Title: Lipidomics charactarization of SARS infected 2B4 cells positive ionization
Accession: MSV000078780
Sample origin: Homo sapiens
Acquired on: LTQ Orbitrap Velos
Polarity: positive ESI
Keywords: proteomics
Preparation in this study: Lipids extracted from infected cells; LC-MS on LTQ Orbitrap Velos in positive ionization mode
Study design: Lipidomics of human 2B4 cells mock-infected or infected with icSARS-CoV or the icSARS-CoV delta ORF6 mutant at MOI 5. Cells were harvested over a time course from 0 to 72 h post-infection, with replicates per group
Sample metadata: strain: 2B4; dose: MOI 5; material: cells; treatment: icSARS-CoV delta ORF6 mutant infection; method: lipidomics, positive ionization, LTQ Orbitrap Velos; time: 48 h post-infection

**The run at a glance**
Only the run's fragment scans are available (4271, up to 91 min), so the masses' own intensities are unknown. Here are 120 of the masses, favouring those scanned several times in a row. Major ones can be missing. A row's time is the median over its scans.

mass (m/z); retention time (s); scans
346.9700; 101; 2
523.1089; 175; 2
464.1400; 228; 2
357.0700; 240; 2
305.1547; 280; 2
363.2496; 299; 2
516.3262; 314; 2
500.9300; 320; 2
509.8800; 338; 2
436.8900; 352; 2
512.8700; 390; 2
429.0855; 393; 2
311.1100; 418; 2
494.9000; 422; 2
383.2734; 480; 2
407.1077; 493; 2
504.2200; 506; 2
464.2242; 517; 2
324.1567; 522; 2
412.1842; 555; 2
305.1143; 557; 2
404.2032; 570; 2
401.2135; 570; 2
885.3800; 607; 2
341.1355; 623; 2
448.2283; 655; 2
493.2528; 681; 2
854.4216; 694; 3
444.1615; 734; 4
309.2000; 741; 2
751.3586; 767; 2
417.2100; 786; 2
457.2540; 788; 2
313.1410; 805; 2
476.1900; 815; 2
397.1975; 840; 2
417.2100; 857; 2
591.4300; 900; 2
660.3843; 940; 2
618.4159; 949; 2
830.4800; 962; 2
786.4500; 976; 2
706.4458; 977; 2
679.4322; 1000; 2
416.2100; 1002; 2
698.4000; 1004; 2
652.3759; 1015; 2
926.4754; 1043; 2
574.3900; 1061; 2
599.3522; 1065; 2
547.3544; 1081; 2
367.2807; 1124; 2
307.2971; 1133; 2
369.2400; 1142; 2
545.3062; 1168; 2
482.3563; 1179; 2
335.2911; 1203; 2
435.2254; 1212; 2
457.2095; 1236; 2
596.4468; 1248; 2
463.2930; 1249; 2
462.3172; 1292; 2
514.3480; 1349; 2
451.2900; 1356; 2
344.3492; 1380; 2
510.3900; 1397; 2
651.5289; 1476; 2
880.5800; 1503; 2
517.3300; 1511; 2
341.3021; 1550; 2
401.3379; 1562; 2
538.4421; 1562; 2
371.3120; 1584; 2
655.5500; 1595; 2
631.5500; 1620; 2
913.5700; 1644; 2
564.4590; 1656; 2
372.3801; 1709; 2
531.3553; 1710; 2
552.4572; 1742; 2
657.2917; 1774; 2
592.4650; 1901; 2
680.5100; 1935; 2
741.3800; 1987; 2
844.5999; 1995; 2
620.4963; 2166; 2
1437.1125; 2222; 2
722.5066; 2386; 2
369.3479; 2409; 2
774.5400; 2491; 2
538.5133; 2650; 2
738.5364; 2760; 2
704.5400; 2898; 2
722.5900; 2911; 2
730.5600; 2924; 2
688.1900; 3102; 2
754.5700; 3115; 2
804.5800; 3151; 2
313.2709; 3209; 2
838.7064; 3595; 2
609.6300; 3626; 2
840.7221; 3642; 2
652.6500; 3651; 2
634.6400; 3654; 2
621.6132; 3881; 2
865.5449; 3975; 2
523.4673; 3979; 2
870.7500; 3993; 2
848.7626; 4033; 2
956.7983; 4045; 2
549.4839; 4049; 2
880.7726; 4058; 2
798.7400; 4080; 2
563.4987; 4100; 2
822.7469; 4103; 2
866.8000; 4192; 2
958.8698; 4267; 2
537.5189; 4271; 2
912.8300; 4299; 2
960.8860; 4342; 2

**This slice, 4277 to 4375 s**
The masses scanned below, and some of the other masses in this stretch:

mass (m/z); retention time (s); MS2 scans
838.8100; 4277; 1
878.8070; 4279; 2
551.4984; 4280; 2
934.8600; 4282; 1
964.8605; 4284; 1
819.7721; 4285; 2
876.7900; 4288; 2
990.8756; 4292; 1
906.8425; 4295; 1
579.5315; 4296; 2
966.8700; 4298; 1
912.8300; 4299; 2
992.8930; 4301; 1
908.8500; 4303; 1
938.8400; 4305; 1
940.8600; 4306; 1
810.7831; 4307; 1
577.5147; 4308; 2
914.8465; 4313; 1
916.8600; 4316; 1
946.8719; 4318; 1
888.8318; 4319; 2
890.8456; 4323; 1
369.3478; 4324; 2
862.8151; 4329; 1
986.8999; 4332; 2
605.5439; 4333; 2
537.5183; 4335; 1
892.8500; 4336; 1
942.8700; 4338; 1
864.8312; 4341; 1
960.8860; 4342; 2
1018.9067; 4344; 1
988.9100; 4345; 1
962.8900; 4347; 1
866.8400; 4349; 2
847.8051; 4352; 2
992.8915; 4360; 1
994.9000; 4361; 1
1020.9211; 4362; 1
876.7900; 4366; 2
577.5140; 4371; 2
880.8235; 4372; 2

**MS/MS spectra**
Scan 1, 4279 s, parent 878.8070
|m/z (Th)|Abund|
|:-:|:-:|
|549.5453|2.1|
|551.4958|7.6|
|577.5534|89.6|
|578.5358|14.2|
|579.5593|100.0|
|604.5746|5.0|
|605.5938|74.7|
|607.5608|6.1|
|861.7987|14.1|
Tentative composition C55H108NO6+.

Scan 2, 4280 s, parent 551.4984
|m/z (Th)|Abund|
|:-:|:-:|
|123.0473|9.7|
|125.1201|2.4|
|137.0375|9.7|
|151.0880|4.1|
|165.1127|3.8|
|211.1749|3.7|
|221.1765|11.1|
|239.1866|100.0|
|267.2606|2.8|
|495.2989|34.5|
The ion is C35H67O4+. A better scan would help confirm this.

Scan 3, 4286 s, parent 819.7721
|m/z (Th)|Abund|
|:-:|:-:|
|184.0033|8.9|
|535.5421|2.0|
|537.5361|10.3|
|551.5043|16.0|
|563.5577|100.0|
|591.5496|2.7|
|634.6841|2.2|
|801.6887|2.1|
The ion is C53H103O5+. A better scan would help confirm this.

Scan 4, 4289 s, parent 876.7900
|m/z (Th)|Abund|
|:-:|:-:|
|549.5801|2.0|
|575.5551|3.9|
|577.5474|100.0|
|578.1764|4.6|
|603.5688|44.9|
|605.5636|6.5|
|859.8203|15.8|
The ion is C55H106NO6+. A better scan would help confirm this.

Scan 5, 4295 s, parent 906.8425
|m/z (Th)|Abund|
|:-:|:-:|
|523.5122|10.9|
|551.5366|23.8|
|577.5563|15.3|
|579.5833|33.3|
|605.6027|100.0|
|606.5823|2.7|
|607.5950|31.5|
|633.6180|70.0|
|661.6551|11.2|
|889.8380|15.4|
Tentative composition C57H112NO6+. A better scan would help confirm this.

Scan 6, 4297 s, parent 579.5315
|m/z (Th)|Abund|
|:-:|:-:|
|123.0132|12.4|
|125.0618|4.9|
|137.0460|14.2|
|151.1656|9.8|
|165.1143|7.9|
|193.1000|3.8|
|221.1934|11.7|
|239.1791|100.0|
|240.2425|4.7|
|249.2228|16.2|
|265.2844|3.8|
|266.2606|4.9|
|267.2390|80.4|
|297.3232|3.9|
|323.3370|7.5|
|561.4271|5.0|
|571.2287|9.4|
The ion is C37H71O4+. A better scan would help confirm this.

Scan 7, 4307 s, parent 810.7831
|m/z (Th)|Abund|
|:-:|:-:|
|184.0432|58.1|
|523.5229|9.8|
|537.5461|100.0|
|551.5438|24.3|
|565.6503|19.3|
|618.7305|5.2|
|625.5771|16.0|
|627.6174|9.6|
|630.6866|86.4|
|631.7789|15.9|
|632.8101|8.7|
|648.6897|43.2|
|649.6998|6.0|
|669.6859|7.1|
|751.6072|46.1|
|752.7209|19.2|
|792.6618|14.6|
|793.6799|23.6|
Tentative composition C51H104NO5+. A better scan would help confirm this.

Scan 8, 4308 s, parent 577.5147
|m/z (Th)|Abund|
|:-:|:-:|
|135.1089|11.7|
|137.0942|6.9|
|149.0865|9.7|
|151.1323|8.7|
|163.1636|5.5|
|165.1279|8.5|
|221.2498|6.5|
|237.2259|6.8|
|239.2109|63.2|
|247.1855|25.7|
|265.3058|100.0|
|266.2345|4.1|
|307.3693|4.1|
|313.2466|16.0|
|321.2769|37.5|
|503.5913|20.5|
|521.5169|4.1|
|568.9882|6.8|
Assigned ions: 321.2769 C21H37O2+, 137.0942 C9H13O+. Tentative composition C37H69O4+.

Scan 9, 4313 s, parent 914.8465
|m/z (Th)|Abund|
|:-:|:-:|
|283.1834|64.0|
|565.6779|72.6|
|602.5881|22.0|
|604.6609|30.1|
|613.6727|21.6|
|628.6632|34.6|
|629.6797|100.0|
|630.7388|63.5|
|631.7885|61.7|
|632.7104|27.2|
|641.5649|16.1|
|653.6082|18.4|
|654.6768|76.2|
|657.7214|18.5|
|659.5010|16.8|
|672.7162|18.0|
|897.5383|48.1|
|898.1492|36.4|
Tentative composition C59H112NO5+.

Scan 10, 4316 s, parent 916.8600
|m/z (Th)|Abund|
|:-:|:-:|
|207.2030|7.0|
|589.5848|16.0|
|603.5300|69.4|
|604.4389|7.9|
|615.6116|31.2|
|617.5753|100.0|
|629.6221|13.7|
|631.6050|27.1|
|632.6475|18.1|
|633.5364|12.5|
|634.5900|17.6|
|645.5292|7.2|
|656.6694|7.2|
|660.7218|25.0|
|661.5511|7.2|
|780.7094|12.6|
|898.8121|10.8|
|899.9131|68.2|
Tentative composition C59H114NO5+.

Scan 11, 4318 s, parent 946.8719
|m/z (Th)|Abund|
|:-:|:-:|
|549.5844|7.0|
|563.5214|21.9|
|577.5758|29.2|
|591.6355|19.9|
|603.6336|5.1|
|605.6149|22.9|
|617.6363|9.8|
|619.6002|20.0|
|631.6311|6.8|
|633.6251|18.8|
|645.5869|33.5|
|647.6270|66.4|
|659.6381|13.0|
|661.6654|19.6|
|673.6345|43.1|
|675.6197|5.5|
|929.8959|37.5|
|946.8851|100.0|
Tentative composition C60H116NO6+.

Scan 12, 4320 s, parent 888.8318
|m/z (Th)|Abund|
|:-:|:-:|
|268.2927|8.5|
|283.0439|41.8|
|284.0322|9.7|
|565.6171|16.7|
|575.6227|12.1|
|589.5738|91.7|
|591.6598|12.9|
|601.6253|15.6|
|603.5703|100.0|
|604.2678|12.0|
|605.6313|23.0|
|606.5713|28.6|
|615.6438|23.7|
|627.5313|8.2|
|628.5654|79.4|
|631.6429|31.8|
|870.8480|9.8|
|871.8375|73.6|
Tentative composition C57H110NO5+. A better scan would help confirm this.

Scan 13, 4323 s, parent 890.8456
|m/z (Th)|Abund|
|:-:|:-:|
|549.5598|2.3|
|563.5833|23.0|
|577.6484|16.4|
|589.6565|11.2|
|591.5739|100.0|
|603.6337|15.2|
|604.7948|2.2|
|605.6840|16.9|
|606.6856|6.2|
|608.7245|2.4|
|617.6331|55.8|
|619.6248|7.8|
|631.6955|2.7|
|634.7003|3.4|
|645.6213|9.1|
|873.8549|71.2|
Tentative composition C57H112NO5+.

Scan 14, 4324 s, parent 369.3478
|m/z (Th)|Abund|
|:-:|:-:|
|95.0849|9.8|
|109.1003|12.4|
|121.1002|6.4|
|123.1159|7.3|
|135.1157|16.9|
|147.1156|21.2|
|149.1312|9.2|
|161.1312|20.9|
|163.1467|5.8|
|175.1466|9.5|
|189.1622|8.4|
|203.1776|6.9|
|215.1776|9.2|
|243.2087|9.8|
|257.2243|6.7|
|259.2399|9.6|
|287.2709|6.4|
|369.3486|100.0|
Fragment formulas: 243.2087 C18H27+, 161.1312 C12H17+, 147.1156 C11H15+, 135.1157 C10H15+, 109.1003 C8H13+, 95.0849 C7H11+. [M+H-H2O]+ of C27H46O; a weak lead is Cholesterol, CC(C)CCCC(C)C1CCC2C3CC=C4CC(O)CCC4(C)C3CCC12C or something close to it. Likely class: Steroids and steroid derivatives.
Chance of each structure for C27H46O [M+H-H2O]+:
  Cholesterol, CC(C)CCCC(C)C1CCC2C3CC=C4CC(O)CCC4(C)C3CCC12C, p=0.31
  something else, p=0.69

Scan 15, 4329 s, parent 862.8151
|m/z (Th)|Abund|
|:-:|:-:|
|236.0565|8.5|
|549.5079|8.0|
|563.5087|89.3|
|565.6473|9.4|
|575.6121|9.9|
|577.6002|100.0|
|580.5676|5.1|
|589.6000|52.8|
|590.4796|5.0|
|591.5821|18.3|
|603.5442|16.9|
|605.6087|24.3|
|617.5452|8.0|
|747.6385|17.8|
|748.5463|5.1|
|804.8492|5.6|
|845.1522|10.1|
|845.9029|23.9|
Tentative composition C55H108NO5+. A better scan would help confirm this.

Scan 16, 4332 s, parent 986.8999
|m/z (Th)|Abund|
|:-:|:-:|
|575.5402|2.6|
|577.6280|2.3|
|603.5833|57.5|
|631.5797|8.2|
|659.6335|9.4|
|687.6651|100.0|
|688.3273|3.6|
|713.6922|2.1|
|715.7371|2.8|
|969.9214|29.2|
The ion is C63H120NO6+. A better scan would help confirm this.

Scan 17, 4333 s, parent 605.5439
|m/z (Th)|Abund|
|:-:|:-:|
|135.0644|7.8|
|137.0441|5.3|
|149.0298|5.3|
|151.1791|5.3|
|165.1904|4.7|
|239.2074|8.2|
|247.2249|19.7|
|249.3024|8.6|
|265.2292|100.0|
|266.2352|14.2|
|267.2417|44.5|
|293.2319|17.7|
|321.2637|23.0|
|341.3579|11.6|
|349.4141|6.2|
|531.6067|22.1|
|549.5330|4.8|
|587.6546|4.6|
The ion is C39H73O4+. A better scan would help confirm this.

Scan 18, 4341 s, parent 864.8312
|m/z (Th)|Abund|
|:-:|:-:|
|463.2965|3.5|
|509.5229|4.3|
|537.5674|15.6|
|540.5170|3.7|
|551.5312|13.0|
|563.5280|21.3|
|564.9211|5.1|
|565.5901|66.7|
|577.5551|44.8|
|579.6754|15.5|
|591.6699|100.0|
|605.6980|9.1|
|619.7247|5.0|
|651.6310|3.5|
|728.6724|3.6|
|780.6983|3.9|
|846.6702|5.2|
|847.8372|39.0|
Tentative composition C55H110NO5+.

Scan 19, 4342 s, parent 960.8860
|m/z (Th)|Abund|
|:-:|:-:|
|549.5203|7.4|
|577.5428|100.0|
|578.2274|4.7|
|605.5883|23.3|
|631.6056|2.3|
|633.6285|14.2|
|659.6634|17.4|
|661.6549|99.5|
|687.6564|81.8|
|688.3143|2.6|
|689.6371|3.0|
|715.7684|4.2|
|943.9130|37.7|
Assigned ions: 659.6634 C45H87O2+, 549.5203 C36H69O3+. Tentative composition C61H118NO6+.

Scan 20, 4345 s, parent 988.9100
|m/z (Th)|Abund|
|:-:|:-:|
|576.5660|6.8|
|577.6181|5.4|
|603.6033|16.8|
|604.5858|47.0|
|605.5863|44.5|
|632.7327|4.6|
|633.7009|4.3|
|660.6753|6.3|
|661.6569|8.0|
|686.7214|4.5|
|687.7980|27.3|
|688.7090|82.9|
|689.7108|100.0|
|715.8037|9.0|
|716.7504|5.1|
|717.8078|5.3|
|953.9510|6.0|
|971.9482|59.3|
Tentative composition C63H120NO6+. What was isolated is the M+2 isotope of that ion.

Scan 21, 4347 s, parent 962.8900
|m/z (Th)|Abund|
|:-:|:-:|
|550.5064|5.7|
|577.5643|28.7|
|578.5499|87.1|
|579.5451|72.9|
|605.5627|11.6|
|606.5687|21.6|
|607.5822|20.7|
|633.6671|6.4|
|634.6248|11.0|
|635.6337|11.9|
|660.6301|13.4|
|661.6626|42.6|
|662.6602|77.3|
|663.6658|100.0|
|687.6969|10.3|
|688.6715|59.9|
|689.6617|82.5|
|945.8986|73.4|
Tentative composition C61H118NO6+. What was isolated is the M+2 isotope of that ion.

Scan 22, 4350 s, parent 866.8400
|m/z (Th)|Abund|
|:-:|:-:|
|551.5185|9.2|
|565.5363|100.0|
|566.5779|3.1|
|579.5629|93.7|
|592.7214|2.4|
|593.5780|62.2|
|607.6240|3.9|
Tentative composition C55H110NO5+. What was isolated is the M+2 isotope of that ion.

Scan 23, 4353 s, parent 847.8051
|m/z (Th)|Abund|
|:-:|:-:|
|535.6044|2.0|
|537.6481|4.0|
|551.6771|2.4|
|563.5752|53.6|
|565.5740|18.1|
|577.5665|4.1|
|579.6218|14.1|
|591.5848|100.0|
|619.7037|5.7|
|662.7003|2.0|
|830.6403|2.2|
Tentative composition C55H107O5+. A better scan would help confirm this. Much of the strong signal is not assigned to this ion.

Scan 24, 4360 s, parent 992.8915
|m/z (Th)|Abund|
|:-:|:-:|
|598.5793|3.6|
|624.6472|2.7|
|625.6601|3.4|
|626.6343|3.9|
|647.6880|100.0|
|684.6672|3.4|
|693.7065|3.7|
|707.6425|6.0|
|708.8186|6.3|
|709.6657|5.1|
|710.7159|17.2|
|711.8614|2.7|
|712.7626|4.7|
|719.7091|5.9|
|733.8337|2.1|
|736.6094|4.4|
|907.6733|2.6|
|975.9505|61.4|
Tentative composition C65H118NO5+. A better scan would help confirm this.

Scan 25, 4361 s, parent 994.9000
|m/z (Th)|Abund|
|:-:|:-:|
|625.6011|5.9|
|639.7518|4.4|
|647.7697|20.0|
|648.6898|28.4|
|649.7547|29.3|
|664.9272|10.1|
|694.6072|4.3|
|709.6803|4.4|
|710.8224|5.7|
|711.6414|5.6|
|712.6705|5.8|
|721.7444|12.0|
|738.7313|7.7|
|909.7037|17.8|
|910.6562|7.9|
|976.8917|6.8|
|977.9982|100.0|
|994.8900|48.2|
Tentative composition C65H118NO5+. What was isolated is the M+2 isotope of that ion.

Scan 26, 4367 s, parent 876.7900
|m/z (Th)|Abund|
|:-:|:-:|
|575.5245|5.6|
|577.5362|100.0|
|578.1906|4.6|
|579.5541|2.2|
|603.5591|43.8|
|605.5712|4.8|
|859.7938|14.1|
The ion is C55H106NO6+. Likely class: Glycerolipids. A better scan would help confirm this.

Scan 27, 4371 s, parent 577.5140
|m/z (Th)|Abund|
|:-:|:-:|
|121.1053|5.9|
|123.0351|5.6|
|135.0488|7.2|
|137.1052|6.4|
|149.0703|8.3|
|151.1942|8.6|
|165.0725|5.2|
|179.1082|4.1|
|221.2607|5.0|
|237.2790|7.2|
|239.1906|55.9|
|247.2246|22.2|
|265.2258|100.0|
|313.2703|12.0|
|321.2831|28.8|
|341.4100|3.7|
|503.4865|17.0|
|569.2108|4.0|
The ion is C37H69O4+. A better scan would help confirm this.

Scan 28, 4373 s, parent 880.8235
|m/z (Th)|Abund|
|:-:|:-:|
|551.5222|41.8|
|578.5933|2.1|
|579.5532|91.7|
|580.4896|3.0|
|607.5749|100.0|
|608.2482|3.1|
The ion is C55H110NO6+. Likely class: Glycerolipids.

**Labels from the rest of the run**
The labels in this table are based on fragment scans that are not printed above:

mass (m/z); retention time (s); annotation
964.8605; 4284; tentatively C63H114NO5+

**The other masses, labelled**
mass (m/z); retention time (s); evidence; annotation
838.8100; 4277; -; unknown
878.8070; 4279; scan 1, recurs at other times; tentatively C55H108NO6+ (perhaps background, or a peak's tail)
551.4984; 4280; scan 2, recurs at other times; probably C35H67O4+ (perhaps background, or a peak's tail)
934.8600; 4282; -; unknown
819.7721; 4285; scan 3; probably C53H103O5+
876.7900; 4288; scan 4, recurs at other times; probably C55H106NO6+ (perhaps background, or a peak's tail)
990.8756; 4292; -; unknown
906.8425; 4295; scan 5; tentatively C57H112NO6+
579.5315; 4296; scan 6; probably C37H71O4+
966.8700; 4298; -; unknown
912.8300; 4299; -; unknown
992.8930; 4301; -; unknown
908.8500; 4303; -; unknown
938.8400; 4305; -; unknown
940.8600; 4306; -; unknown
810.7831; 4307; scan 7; tentatively C51H104NO5+
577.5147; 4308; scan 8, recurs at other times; tentatively C37H69O4+ (perhaps background, or a peak's tail)
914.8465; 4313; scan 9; tentatively C59H112NO5+
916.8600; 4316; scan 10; tentatively C59H114NO5+
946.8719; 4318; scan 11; tentatively C60H116NO6+
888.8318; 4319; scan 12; tentatively C57H110NO5+
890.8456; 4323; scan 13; tentatively C57H112NO5+
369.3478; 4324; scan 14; tentatively Cholesterol or an isomer, C27H46O [M+H-H2O]+
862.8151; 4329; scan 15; tentatively C55H108NO5+
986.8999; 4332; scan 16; probably C63H120NO6+
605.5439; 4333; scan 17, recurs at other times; probably C39H73O4+ (perhaps background, or a peak's tail)
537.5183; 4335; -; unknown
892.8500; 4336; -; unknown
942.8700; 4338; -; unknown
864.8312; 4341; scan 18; tentatively C55H110NO5+
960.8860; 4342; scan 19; tentatively C61H118NO6+
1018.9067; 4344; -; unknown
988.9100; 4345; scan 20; perhaps an isotope peak of C63H120NO6+
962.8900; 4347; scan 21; perhaps an isotope peak of C61H118NO6+
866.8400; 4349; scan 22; perhaps an isotope peak of C55H110NO5+
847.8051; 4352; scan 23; tentatively C55H107O5+ (the spectrum may be mixed)
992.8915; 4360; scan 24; tentatively C65H118NO5+
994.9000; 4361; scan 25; perhaps an isotope peak of C65H118NO5+
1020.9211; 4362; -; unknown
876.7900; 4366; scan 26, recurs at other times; probably C55H106NO6+ (perhaps background, or a peak's tail)
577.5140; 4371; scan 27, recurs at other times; probably C37H69O4+ (perhaps background, or a peak's tail)
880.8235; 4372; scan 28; C55H110NO6+